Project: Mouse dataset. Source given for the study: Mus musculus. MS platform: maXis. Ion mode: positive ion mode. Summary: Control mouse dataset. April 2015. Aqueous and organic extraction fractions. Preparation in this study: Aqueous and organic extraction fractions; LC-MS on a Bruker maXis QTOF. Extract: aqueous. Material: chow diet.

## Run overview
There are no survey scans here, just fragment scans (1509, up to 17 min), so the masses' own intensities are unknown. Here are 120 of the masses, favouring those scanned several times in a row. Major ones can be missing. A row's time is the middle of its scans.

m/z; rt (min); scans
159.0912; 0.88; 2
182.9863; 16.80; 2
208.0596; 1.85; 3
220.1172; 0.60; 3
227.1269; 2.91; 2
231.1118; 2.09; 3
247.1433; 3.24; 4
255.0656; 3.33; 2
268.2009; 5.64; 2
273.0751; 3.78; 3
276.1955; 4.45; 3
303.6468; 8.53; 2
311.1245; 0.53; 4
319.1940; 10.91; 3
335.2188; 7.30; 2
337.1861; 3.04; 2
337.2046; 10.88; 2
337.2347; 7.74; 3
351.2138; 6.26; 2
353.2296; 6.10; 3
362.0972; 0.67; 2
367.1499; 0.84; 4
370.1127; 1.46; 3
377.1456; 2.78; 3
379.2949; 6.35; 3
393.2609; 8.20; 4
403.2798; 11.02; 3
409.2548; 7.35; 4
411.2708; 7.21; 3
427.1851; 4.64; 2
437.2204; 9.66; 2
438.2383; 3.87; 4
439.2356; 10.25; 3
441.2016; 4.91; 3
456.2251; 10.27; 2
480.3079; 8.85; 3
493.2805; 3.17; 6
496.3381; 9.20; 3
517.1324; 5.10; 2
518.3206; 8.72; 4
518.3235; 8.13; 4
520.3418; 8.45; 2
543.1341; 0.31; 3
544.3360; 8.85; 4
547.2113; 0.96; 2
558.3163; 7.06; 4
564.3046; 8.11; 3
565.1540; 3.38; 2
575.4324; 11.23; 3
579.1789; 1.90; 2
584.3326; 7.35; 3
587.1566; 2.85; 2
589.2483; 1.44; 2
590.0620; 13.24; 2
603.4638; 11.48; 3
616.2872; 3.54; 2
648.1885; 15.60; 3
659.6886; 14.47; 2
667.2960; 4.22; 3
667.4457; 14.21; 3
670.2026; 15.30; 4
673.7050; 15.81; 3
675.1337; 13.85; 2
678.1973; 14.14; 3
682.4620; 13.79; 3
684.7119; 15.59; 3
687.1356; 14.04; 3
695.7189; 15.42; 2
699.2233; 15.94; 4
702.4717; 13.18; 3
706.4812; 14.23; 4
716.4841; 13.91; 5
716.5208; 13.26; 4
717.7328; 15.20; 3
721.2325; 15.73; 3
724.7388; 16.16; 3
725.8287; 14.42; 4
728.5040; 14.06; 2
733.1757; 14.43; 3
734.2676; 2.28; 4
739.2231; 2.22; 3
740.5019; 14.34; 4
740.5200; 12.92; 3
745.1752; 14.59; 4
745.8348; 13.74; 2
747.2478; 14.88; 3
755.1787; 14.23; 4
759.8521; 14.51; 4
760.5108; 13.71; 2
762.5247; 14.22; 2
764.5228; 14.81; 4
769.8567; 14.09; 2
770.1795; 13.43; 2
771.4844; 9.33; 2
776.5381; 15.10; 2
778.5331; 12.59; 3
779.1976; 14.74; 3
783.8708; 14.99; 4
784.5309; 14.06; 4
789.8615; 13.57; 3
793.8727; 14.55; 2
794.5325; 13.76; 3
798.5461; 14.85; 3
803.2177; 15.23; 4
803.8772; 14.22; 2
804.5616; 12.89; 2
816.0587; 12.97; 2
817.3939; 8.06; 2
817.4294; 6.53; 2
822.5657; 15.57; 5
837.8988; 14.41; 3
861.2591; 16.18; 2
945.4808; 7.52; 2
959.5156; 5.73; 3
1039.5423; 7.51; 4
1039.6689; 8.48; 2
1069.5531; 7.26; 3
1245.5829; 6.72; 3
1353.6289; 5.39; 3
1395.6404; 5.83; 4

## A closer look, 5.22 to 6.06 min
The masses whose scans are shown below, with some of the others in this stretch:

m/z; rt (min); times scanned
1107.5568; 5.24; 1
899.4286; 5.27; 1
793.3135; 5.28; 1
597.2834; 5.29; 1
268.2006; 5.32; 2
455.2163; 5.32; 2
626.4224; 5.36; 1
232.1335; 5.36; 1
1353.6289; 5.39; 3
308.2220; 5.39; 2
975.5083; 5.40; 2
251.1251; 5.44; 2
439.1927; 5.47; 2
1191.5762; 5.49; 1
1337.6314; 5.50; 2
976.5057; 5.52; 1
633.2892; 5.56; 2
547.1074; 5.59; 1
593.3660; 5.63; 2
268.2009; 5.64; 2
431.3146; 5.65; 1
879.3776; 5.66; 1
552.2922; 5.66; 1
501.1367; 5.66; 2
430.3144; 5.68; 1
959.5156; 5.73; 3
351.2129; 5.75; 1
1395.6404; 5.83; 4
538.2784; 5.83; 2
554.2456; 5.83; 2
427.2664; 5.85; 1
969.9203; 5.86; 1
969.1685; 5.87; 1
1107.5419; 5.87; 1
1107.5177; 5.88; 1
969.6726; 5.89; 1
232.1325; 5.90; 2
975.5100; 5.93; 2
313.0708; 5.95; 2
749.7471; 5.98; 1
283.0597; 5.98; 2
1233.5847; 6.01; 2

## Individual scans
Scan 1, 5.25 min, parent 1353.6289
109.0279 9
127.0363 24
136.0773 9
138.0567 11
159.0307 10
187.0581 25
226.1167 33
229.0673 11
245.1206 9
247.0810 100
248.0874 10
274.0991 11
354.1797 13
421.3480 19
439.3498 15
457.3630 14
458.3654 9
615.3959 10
C63H101O31+; most likely C63H100O31 as [M+H]+. No structure assigned. A better scan would help confirm this. Confidence 0.84.
Assigned peaks:
- 109.0279: C6H5O2+
- 247.0810: C10H15O7+
- 274.0991: C19H14O2+•
- 354.1797: C22H26O4+•
- 421.3480: C30H45O+
Candidates for C63H100O31 [M+H]+, with the chance of each:
- CC(=O)OCC1OC(OC2C(O)COC(OC3C(O)C(C)(C)CC4C5=CCC6C7(C)CCC(OC8OC(C(=O)O)C(O)C(O)C8OC8OC(CO)C(O)C(O)C8OC8OC(CO)C(O)C(O)C8O)C(C)(CO)C7CCC6(C)C5(C)CCC43C)C2O)C(O)C(OC(C)=O)C1O (in silico), p=0.08
- CC(=O)OCC1OC(OC2C(O)COC(OC3C(O)C(C)(C)CC4C5=CCC6C7(C)CCC(OC8OC(C(=O)O)C(O)C(O)C8OC8OC(CO)C(O)C(O)C8OC8OC(CO)C(O)C(O)C8O)C(C)(CO)C7CCC6(C)C5(C)CCC43C)C2O)C(O)C(O)C1OC(C)=O (in silico), p=0.05
- none of these, p=0.87

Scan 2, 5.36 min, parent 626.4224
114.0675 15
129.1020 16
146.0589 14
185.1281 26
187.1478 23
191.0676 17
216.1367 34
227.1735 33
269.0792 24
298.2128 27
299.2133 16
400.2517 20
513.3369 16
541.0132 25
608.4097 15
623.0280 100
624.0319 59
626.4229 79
Losses from the precursor: H2O to 608.4097.

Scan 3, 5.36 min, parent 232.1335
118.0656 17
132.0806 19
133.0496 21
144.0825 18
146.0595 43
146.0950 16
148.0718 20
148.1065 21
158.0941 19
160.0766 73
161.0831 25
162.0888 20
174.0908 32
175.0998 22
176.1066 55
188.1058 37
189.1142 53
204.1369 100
C14H18NO2+; most likely C14H17NO2 as [M+H]+. No structure assigned. Confidence 0.88.
Assigned peaks:
- 118.0656: C8H8N+
- 132.0806: C9H10N+
- 146.0595: C9H8NO+ (C5H10O lost)
- 146.0950: C10H12N+ (C4H6O2 lost)
- 161.0831: C10H11NO+•
- 174.0908: C11H12NO+ (C3H6O lost)
- 176.1066: C11H14NO+ (C3H4O lost)
- 188.1058: C12H14NO+ (C2H4O lost)
- 189.1142: C12H15NO+•
- 204.1369: C13H18NO+ (CO lost)

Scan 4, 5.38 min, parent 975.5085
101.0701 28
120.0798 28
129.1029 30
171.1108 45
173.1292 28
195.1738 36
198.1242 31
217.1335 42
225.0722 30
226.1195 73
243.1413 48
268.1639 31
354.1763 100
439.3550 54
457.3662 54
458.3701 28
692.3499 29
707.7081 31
Small ions: 129.1029 C6H13N2O+, 120.0798 C8H10N+, 101.0701 C4H9N2O+. Possible markers: 120.0798 (phenylalanine immonium).

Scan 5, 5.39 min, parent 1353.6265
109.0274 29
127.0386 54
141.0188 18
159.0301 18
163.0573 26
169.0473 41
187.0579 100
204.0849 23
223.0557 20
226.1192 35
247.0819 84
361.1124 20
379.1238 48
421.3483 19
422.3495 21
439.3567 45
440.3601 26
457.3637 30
Best ion formula, uncertain: C63H101O31+. A better scan would help confirm this. Some main peaks are unassigned, so the spectrum may be mixed.

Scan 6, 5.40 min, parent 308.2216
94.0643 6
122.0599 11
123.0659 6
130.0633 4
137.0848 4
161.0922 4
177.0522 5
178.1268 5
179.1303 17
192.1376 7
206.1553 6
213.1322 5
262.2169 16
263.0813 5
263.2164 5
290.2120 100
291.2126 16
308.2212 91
C18H30NO3+; most likely C18H29NO3 as [M+H]+. No structure assigned. Confidence 0.93. Likely class: Pyridines and derivatives. A better scan would help confirm this.
Assigned peaks:
- 94.0643: C6H8N+
- 122.0599: C7H8NO+
- 179.1303: C11H17NO+•
- 192.1376: C12H18NO+
- 262.2169: C17H28NO+ (CH2O2 lost)
- 290.2120: C18H28NO2+ (H2O lost)
- 308.2212: precursor
Candidates for C18H29NO3 [M+H]+, with the chance of each:
- 1-hydroxy-12-(5-hydroxy-6-methylpyridin-2-yl)dodecan-6-one, Cc1nc(CCCCCCC(=O)CCCCCO)ccc1O, p=0.06
- CCCCCc1nc(CCCCCCCC(=O)O)ccc1O (in silico), p=0.05
- none of these, p=0.89

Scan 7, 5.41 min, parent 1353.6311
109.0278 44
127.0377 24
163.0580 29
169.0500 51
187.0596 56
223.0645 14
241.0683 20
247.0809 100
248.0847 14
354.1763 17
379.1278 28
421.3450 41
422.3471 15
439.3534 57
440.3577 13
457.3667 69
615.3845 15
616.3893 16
C63H101O31+; most likely C63H100O31 as [M+H]+. No structure assigned. Confidence 0.86.
Assigned peaks:
- 109.0278: C6H5O2+
- 127.0377: C6H7O3+
- 169.0500: C8H9O4+
- 187.0596: C8H11O5+
- 241.0683: C11H13O6+
- 247.0809: C10H15O7+
- 421.3450: C30H45O+
- 439.3534: C30H47O2+
- 457.3667: C30H49O3+
Candidates for C63H100O31 [M+H]+, with the chance of each:
- CC(=O)OCC1OC(OC2C(O)COC(OC3C(O)C(C)(C)CC4C5=CCC6C7(C)CCC(OC8OC(C(=O)O)C(O)C(O)C8OC8OC(CO)C(O)C(O)C8OC8OC(CO)C(O)C(O)C8O)C(C)(CO)C7CCC6(C)C5(C)CCC43C)C2O)C(O)C(O)C1OC(C)=O (in silico), p=0.07
- CC(=O)OCC1OC(OC2C(O)COC(OC3C(O)C(C)(C)CC4C5=CCC6C7(C)CCC(OC8OC(C(=O)O)C(O)C(O)C8OC8OC(CO)C(O)C(O)C8OC8OC(CO)C(O)C(O)C8O)C(C)(CO)C7CCC6(C)C5(C)CCC43C)C2O)C(O)C(OC(C)=O)C1O (in silico), p=0.05
- none of these, p=0.88

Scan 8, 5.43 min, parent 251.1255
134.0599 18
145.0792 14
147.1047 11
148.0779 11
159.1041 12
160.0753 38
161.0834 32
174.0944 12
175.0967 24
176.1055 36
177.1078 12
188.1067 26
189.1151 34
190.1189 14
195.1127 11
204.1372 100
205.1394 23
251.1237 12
Unknown.

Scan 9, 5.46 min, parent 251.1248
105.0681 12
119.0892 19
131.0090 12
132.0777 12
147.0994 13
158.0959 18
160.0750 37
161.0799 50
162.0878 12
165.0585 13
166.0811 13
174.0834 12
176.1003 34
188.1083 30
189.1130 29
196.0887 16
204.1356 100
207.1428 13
Small ions: 158.0959 C11H12N+.

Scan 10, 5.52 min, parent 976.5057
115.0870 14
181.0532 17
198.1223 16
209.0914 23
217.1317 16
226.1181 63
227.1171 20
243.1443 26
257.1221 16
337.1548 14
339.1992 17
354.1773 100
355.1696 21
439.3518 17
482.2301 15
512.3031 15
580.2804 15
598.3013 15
Small ions: 115.0870 C5H11N2O+.

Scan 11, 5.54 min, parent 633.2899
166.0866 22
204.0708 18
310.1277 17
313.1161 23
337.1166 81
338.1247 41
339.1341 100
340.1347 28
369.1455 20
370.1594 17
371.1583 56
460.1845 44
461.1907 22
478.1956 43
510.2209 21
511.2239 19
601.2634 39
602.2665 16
[M+H]+ of C34H40N4O8; best candidate, uncertain: C=CC1=C(C)C(Cc2[nH]c(C3c4[nH]c(CC5NC(=O)C(C)=C5CCO)c(C)c4C(=O)C3C(=O)OC)c(CCC(=O)O)c2C)NC1=O. Confidence 0.62. Likely class: Tetrapyrroles and derivatives.
Assigned peaks:
- 166.0866: C9H12NO2+
- 310.1277: C15H20NO6+
- 313.1161: C17H17N2O4+
- 337.1166: C19H17N2O4+
- 338.1247: C19H18N2O4+•
- 339.1341: C19H19N2O4+
- 370.1594: C16H24N3O7+
- 371.1583: C20H23N2O5+
- 460.1845: C26H26N3O5+
- 461.1907: C23H29N2O8+
- 478.1956: C26H28N3O6+
- 510.2209: C27H32N3O7+
- 511.2239: C31H31N2O5+
- 601.2634: C33H37N4O7+ (CH4O lost)
Candidates for C34H40N4O8 [M+H]+, with the chance of each:
- C=CC1=C(C)C(Cc2[nH]c(C3c4[nH]c(CC5NC(=O)C(C)=C5CCO)c(C)c4C(=O)C3C(=O)OC)c(CCC(=O)O)c2C)NC1=O, p=0.62
- none of these, p=0.38

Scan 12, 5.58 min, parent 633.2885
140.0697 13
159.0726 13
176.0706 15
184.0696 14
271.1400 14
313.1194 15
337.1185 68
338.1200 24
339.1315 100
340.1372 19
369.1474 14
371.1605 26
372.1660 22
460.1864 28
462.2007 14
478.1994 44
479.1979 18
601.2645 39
[M+H]+ of C34H40N4O8; best candidate, uncertain: C=CC1=C(C)C(Cc2[nH]c(C3c4[nH]c(CC5NC(=O)C(C)=C5CCO)c(C)c4C(=O)C3C(=O)OC)c(CCC(=O)O)c2C)NC1=O. Confidence 0.60. Likely class: Tetrapyrroles and derivatives. A better scan would help confirm this.
Assigned peaks:
- 140.0697: C7H10NO2+
- 176.0706: C10H10NO2+
- 271.1400: C11H19N4O4+
- 337.1185: C19H17N2O4+
- 339.1315: C19H19N2O4+
- 369.1474: C25H21O3+
- 372.1660: C17H26NO8+
- 462.2007: C26H28N3O5+
- 478.1994: C31H28NO4+
- 601.2645: C33H37N4O7+ (CH4O lost)
Candidates for C34H40N4O8 [M+H]+, with the chance of each:
- C=CC1=C(C)C(Cc2[nH]c(C3c4[nH]c(CC5NC(=O)C(C)=C5CCO)c(C)c4C(=O)C3C(=O)OC)c(CCC(=O)O)c2C)NC1=O, p=0.60
- none of these, p=0.40

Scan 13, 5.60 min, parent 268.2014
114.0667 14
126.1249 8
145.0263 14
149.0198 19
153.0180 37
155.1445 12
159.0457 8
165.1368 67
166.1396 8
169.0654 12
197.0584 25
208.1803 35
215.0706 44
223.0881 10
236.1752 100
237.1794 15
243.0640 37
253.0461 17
Losses from the precursor: CH4O to 236.1752, C2H4O2 to 208.1803.

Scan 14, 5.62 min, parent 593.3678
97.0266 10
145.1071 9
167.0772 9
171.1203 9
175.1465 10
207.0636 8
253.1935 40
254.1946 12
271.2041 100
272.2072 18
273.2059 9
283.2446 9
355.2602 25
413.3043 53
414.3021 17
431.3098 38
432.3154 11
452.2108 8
Best ion formula, uncertain: C33H53O9+. A better scan would help confirm this. Confidence 0.72.
Assigned peaks:
- 175.1465: C13H19+
- 207.0636: C11H11O4+
- 253.1935: C19H25+
- 271.2041: C19H27O+
- 355.2602: C24H35O2+
- 413.3043: C27H41O3+
Candidates for C33H52O9 [M+H]+, with the chance of each:
- nuatigenin 3-glucopyranoside, CC1C2C(CC3C4CC=C5CC(OC6OC(CO)C(O)C(O)C6O)CCC5(C)C4CCC32C)OC12CCC(C)(CO)O2, p=0.24
- CC1C2C(CC3C4CC=C5CC(O)CCC5(C)C4CCC32C)OC12CCC(C)(COC1OC(CO)C(O)C(O)C1O)O2, p=0.03
- none of these, p=0.73

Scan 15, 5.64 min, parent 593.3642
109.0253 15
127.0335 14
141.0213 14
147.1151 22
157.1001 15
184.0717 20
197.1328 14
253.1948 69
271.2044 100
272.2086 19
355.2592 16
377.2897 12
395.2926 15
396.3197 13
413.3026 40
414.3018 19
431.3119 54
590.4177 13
C33H53O9+; most likely C33H52O9 as [M+H]+. No structure assigned. Confidence 0.80. Likely class: Steroids and steroid derivatives. A better scan would help confirm this.
Assigned peaks:
- 157.1001: C12H13+
- 197.1328: C15H17+
- 253.1948: C19H25+
- 271.2044: C19H27O+
- 377.2897: C20H41O6+
- 395.2926: C27H39O2+
- 413.3026: C27H41O3+
- 431.3119: C27H43O4+

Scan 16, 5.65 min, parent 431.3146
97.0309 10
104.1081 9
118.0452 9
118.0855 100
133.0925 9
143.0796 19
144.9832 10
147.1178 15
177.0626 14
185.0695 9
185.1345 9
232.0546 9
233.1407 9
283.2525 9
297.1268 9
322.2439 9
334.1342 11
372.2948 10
Best ion formula, uncertain: C27H43O4+. A better scan would help confirm this. Some main peaks are unassigned, so the spectrum may be mixed.

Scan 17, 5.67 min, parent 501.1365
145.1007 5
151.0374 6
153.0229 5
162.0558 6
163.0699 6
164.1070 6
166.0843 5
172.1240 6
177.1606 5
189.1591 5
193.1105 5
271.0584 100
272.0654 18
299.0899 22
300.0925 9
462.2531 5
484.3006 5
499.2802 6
Best ion formula, uncertain: C23H26NaO11+. Confidence 0.53.
Assigned peaks:
- 145.1007: C11H13+
- 151.0374: C8H7O3+

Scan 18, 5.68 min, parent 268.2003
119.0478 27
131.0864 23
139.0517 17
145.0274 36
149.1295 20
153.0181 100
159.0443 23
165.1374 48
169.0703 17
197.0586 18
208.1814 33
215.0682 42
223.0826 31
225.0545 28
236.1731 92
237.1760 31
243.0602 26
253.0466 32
Losses from the precursor: CH4O to 236.1731.

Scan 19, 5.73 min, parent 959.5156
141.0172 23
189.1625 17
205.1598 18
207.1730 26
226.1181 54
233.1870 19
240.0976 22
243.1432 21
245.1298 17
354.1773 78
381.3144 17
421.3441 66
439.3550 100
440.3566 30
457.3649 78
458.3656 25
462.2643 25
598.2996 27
Tentatively CC1OC(OC2C(OC3C(OC4CCC5(C)C(CCC6(C)C5CC=C5C7CC(C)(CO)CC(O)C7(C)CCC56C)C4(C)CO)OC(C(=O)O)C(O)C3O)OC(CO)C(O)C2O)C(O)C(O)C1O or a related isomer (C48H78O19, [M+H]+). Confidence 0.51.
Assigned peaks:
- 141.0172: C6H5O4+
- 189.1625: C14H21+
- 207.1730: C14H23O+
- 226.1181: C12H18O4+•
- 240.0976: C12H16O5+•
- 381.3144: C27H41O+
- 421.3441: C30H45O+
- 439.3550: C30H47O2+
- 457.3649: C30H49O3+
- 598.2996: C30H46O12+•
Candidates for C48H78O19 [M+H]+, with the chance of each:
- CC1OC(OC2C(OC3C(OC4CCC5(C)C(CCC6(C)C5CC=C5C7CC(C)(CO)CC(O)C7(C)CCC56C)C4(C)CO)OC(C(=O)O)C(O)C3O)OC(CO)C(O)C2O)C(O)C(O)C1O, p=0.11
- soyasaponin A3, CC1OC(OC2C(OC3C(OC4CCC5(C)C(CCC6(C)C5CC=C5C7CC(C)(C)C(O)C(O)C7(C)CCC56C)C4(C)CO)OC(C(=O)O)C(O)C3O)OC(CO)C(O)C2O)C(O)C(O)C1O, p=0.08
- none of these, p=0.81

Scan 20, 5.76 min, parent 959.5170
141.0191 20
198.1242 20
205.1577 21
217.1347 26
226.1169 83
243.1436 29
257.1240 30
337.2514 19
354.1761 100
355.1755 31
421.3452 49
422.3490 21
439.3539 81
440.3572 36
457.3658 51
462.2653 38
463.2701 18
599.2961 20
The ion is C48H79O19+. A better scan would help confirm this.

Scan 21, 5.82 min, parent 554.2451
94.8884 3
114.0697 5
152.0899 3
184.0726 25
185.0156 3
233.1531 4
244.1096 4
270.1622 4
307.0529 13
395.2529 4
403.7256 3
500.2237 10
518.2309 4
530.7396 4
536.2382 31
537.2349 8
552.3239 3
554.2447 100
Formula candidates: C25H42NNaO9P+, score 0.11.

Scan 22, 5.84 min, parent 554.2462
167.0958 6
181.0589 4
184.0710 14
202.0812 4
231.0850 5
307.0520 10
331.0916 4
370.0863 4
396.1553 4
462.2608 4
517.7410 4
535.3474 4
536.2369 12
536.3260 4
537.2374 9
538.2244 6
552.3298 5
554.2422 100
Losses from the precursor: H2O to 536.2369. Formula candidates: C27H37N3NaO8+, score 0.17.

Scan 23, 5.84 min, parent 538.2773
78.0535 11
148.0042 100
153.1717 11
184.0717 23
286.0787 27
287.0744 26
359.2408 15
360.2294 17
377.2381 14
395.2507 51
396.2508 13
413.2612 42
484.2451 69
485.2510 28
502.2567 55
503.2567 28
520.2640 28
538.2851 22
Tentatively Taurocholic acid, CC(CCC(=O)NCCS(=O)(=O)O)C1CCC2C3C(O)CC4CC(O)CCC4(C)C3CC(O)C12C or a related isomer (C26H45NO7S, [M+Na]+). Confidence 0.58. Likely class: Steroids and steroid derivatives.
Assigned peaks:
- 148.0042: C2H7NNaO3S+
- 184.0717: C10H11NNaO+
- 287.0744: C16H15O3S+
- 538.2851: precursor

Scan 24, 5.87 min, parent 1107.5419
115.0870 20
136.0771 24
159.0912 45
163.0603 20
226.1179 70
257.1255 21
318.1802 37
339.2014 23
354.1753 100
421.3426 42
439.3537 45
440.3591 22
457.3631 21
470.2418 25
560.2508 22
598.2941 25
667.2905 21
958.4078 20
Small ions: 159.0912 C10H11N2+, 115.0870 C5H11N2O+. Possible markers: 159.0912 (tryptophan immonium).

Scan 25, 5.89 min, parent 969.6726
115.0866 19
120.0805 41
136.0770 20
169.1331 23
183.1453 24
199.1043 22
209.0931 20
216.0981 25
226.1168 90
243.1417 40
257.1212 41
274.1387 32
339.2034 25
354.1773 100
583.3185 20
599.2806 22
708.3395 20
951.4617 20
Small ions: 120.0805 C8H10N+, 115.0866 C5H11N2O+. Possible markers: 120.0805 (phenylalanine immonium).

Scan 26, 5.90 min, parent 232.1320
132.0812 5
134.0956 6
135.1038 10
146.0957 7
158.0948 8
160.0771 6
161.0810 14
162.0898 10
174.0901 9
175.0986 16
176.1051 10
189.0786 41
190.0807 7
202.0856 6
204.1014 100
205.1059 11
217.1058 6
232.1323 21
The ion is C14H18NO2+. Confidence 0.99.
Assigned peaks:
- 132.0812: C9H10N+
- 134.0956: C9H12N+ (C5H6O2 lost)
- 146.0957: C10H12N+ (C4H6O2 lost)
- 162.0898: C10H12NO+ (C4H6O lost)
- 174.0901: C11H12NO+ (C3H6O lost)
- 175.0986: C11H13NO+•
- 189.0786: C11H11NO2+•
- 202.0856: C12H12NO2+ (C2H6 lost)
- 204.1014: C12H14NO2+ (C2H4 lost)
- 232.1323: precursor
Candidates for C14H17NO2 [M+H]+, with the chance of each:
- 6-ethoxy-2,2,4-trimethylquinolin-8-one, CCOC1=CC(=O)C2=NC(C)(C)C=C(C)C2=C1, p=0.17
- none of these, p=0.83

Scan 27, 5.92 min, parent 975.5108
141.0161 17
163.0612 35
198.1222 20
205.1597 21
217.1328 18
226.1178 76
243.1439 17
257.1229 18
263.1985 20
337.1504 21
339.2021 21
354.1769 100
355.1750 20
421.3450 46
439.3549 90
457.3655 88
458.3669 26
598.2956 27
Best ion formula, uncertain: C48H79O20+.

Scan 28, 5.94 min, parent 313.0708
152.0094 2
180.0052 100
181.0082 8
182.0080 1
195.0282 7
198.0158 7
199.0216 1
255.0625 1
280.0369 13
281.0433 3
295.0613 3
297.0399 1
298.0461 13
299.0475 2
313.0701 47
C17H13O6+; most likely C17H12O6 as [M+H]+. No structure assigned. Confidence 1.00.
Assigned peaks:
- 195.0282: C9H7O5+
- 298.0461: C16H10O6+•
- 313.0701: precursor
Candidates for C17H12O6 [M+H]+, with the chance of each:
- Betavulgarin, COc1c2c(cc3occ(-c4ccccc4O)c(=O)c13)OCO2, p=0.49
- none of these, p=0.51

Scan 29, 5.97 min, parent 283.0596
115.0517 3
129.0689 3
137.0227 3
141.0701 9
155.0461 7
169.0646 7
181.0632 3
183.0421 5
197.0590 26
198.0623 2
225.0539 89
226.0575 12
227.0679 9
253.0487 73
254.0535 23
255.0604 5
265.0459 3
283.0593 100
C16H11O5+; most likely C16H10O5 as [M+H]+. No structure assigned. Confidence 0.96. Likely class: Isoflavonoids.
Assigned peaks:
- 169.0646: C12H9O+
- 197.0590: C13H9O2+ (C3H2O3 lost)
- 225.0539: C14H9O3+ (C2H2O2 lost)
- 253.0487: C15H9O4+ (CH2O lost)
- 283.0593: precursor
Candidates for C16H10O5 [M+H]+, with the chance of each:
- Pseudobaptigenin, O=c1c(-c2ccc3c(c2)OCO3)coc2cc(O)ccc12, p=0.21
- Dehydromaackiain, Oc1ccc2c(c1)OCc1c-2oc2cc3c(cc12)OCO3, p=0.06
- none of these, p=0.73

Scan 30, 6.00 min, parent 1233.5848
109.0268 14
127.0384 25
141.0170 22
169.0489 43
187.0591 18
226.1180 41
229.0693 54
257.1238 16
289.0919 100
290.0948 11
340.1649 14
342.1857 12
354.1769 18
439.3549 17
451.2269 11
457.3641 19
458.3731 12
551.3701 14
Best ion formula, uncertain: C59H93O27+. Confidence 0.53.
Assigned peaks:
- 127.0384: C6H7O3+
- 141.0170: C6H5O4+
- 169.0489: C8H9O4+
- 187.0591: C8H11O5+
- 226.1180: C12H18O4+•
- 229.0693: C10H13O6+
- 257.1238: C9H21O8+
- 289.0919: C12H17O8+
- 340.1649: C21H24O4+•
- 439.3549: C30H47O2+
- 451.2269: C31H31O3+
- 457.3641: C30H49O3+
- 458.3731: C30H50O3+•

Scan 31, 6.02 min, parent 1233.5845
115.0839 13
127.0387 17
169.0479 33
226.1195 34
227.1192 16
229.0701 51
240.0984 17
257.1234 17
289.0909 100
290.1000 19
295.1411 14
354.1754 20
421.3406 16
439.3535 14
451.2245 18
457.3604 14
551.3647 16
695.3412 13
C59H93O27+; most likely C59H92O27 as [M+H]+. No structure assigned. Confidence 0.87. Likely class: Organooxygen compounds. A better scan would help confirm this.
Assigned peaks:
- 127.0387: C6H7O3+
- 169.0479: C8H9O4+
- 226.1195: C12H18O4+•
- 229.0701: C10H13O6+
- 240.0984: C12H16O5+•
- 257.1234: C9H21O8+
- 289.0909: C12H17O8+
- 290.1000: C12H18O8+•
- 439.3535: C30H47O2+
- 451.2245: C31H31O3+
Candidates for C59H92O27 [M+H]+, with the chance of each:
- CC(=O)OCC1OC(OC2C(O)COC(OC3C(O)C(C)(C)CC4C5=CCC6C7(C)CCC(OC8OC(C(=O)O)C(O)C(O)C8OC8OC(CO)C(O)C(O)C8O)C(C)(CO)C7CCC6(C)C5(C)CCC43C)C2O)C(O)C(OC(C)=O)C1OC(C)=O (in silico), p=0.09
- CC(=O)OCC1OC(OC2C(O)COC(OC3C(O)C(C)(C)CC4C5=CCC6C7(C)CCC(OC8OC(C(=O)O)C(O)C(O)C8OC8OC(CO)C(O)C(O)C8O)C(C)(CO)C7CCC6(C)C5(C)CCC43C)C2O)C(OC(C)=O)C(OC(C)=O)C1O (in silico), p=0.04
- none of these, p=0.87

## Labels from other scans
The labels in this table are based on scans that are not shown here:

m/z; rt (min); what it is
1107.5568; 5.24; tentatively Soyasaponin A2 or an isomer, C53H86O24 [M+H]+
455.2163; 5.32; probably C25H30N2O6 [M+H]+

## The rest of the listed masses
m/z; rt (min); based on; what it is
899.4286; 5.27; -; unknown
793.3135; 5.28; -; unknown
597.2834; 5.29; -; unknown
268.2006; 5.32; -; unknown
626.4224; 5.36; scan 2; unknown
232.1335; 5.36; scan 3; probably C14H17NO2 [M+H]+
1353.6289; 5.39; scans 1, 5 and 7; probably C63H100O31 [M+H]+
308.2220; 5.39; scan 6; probably C18H29NO3 [M+H]+
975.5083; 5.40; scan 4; unknown
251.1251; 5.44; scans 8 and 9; unknown
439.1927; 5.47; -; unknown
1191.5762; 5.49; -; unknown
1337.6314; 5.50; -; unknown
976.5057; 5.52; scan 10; unknown
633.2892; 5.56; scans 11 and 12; tentatively C=CC1=C(C)C(Cc2[nH]c(C3c4[nH]c(CC5NC(=O)C(C)=C5CCO)c(C)c4C(=O)C3C(=O)OC)c(CCC(=O)O)c2C)NC1=O, C34H40N4O8 [M+H]+
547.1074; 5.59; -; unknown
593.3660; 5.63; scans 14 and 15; probably C33H52O9 [M+H]+
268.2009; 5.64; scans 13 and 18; unknown
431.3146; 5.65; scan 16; tentatively C27H43O4+ (the spectrum may be mixed)
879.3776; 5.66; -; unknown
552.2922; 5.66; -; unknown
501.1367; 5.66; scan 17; tentatively C23H26NaO11+
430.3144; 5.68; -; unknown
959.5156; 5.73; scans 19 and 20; tentatively CC1OC(OC2C(OC3C(OC4CCC5(C)C(CCC6(C)C5CC=C5C7CC(C)(CO)CC(O)C7(C)CCC56C)C4(C)CO)OC(C(=O)O)C(O)C3O)OC(CO)C(O)C2O)C(O)C(O)C1O or an isomer, C48H78O19 [M+H]+
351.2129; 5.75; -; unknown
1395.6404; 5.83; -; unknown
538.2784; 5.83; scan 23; tentatively Taurocholic acid or an isomer, C26H45NO7S [M+Na]+
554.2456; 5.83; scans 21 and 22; unknown
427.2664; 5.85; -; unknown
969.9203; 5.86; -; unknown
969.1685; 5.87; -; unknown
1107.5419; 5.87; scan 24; unknown
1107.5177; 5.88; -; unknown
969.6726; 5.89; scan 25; unknown
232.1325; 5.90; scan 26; C14H18NO2+
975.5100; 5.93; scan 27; tentatively C48H79O20+
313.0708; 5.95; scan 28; probably C17H12O6 [M+H]+
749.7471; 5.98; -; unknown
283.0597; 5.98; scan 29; probably C16H10O5 [M+H]+
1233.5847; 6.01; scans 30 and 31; probably C59H92O27 [M+H]+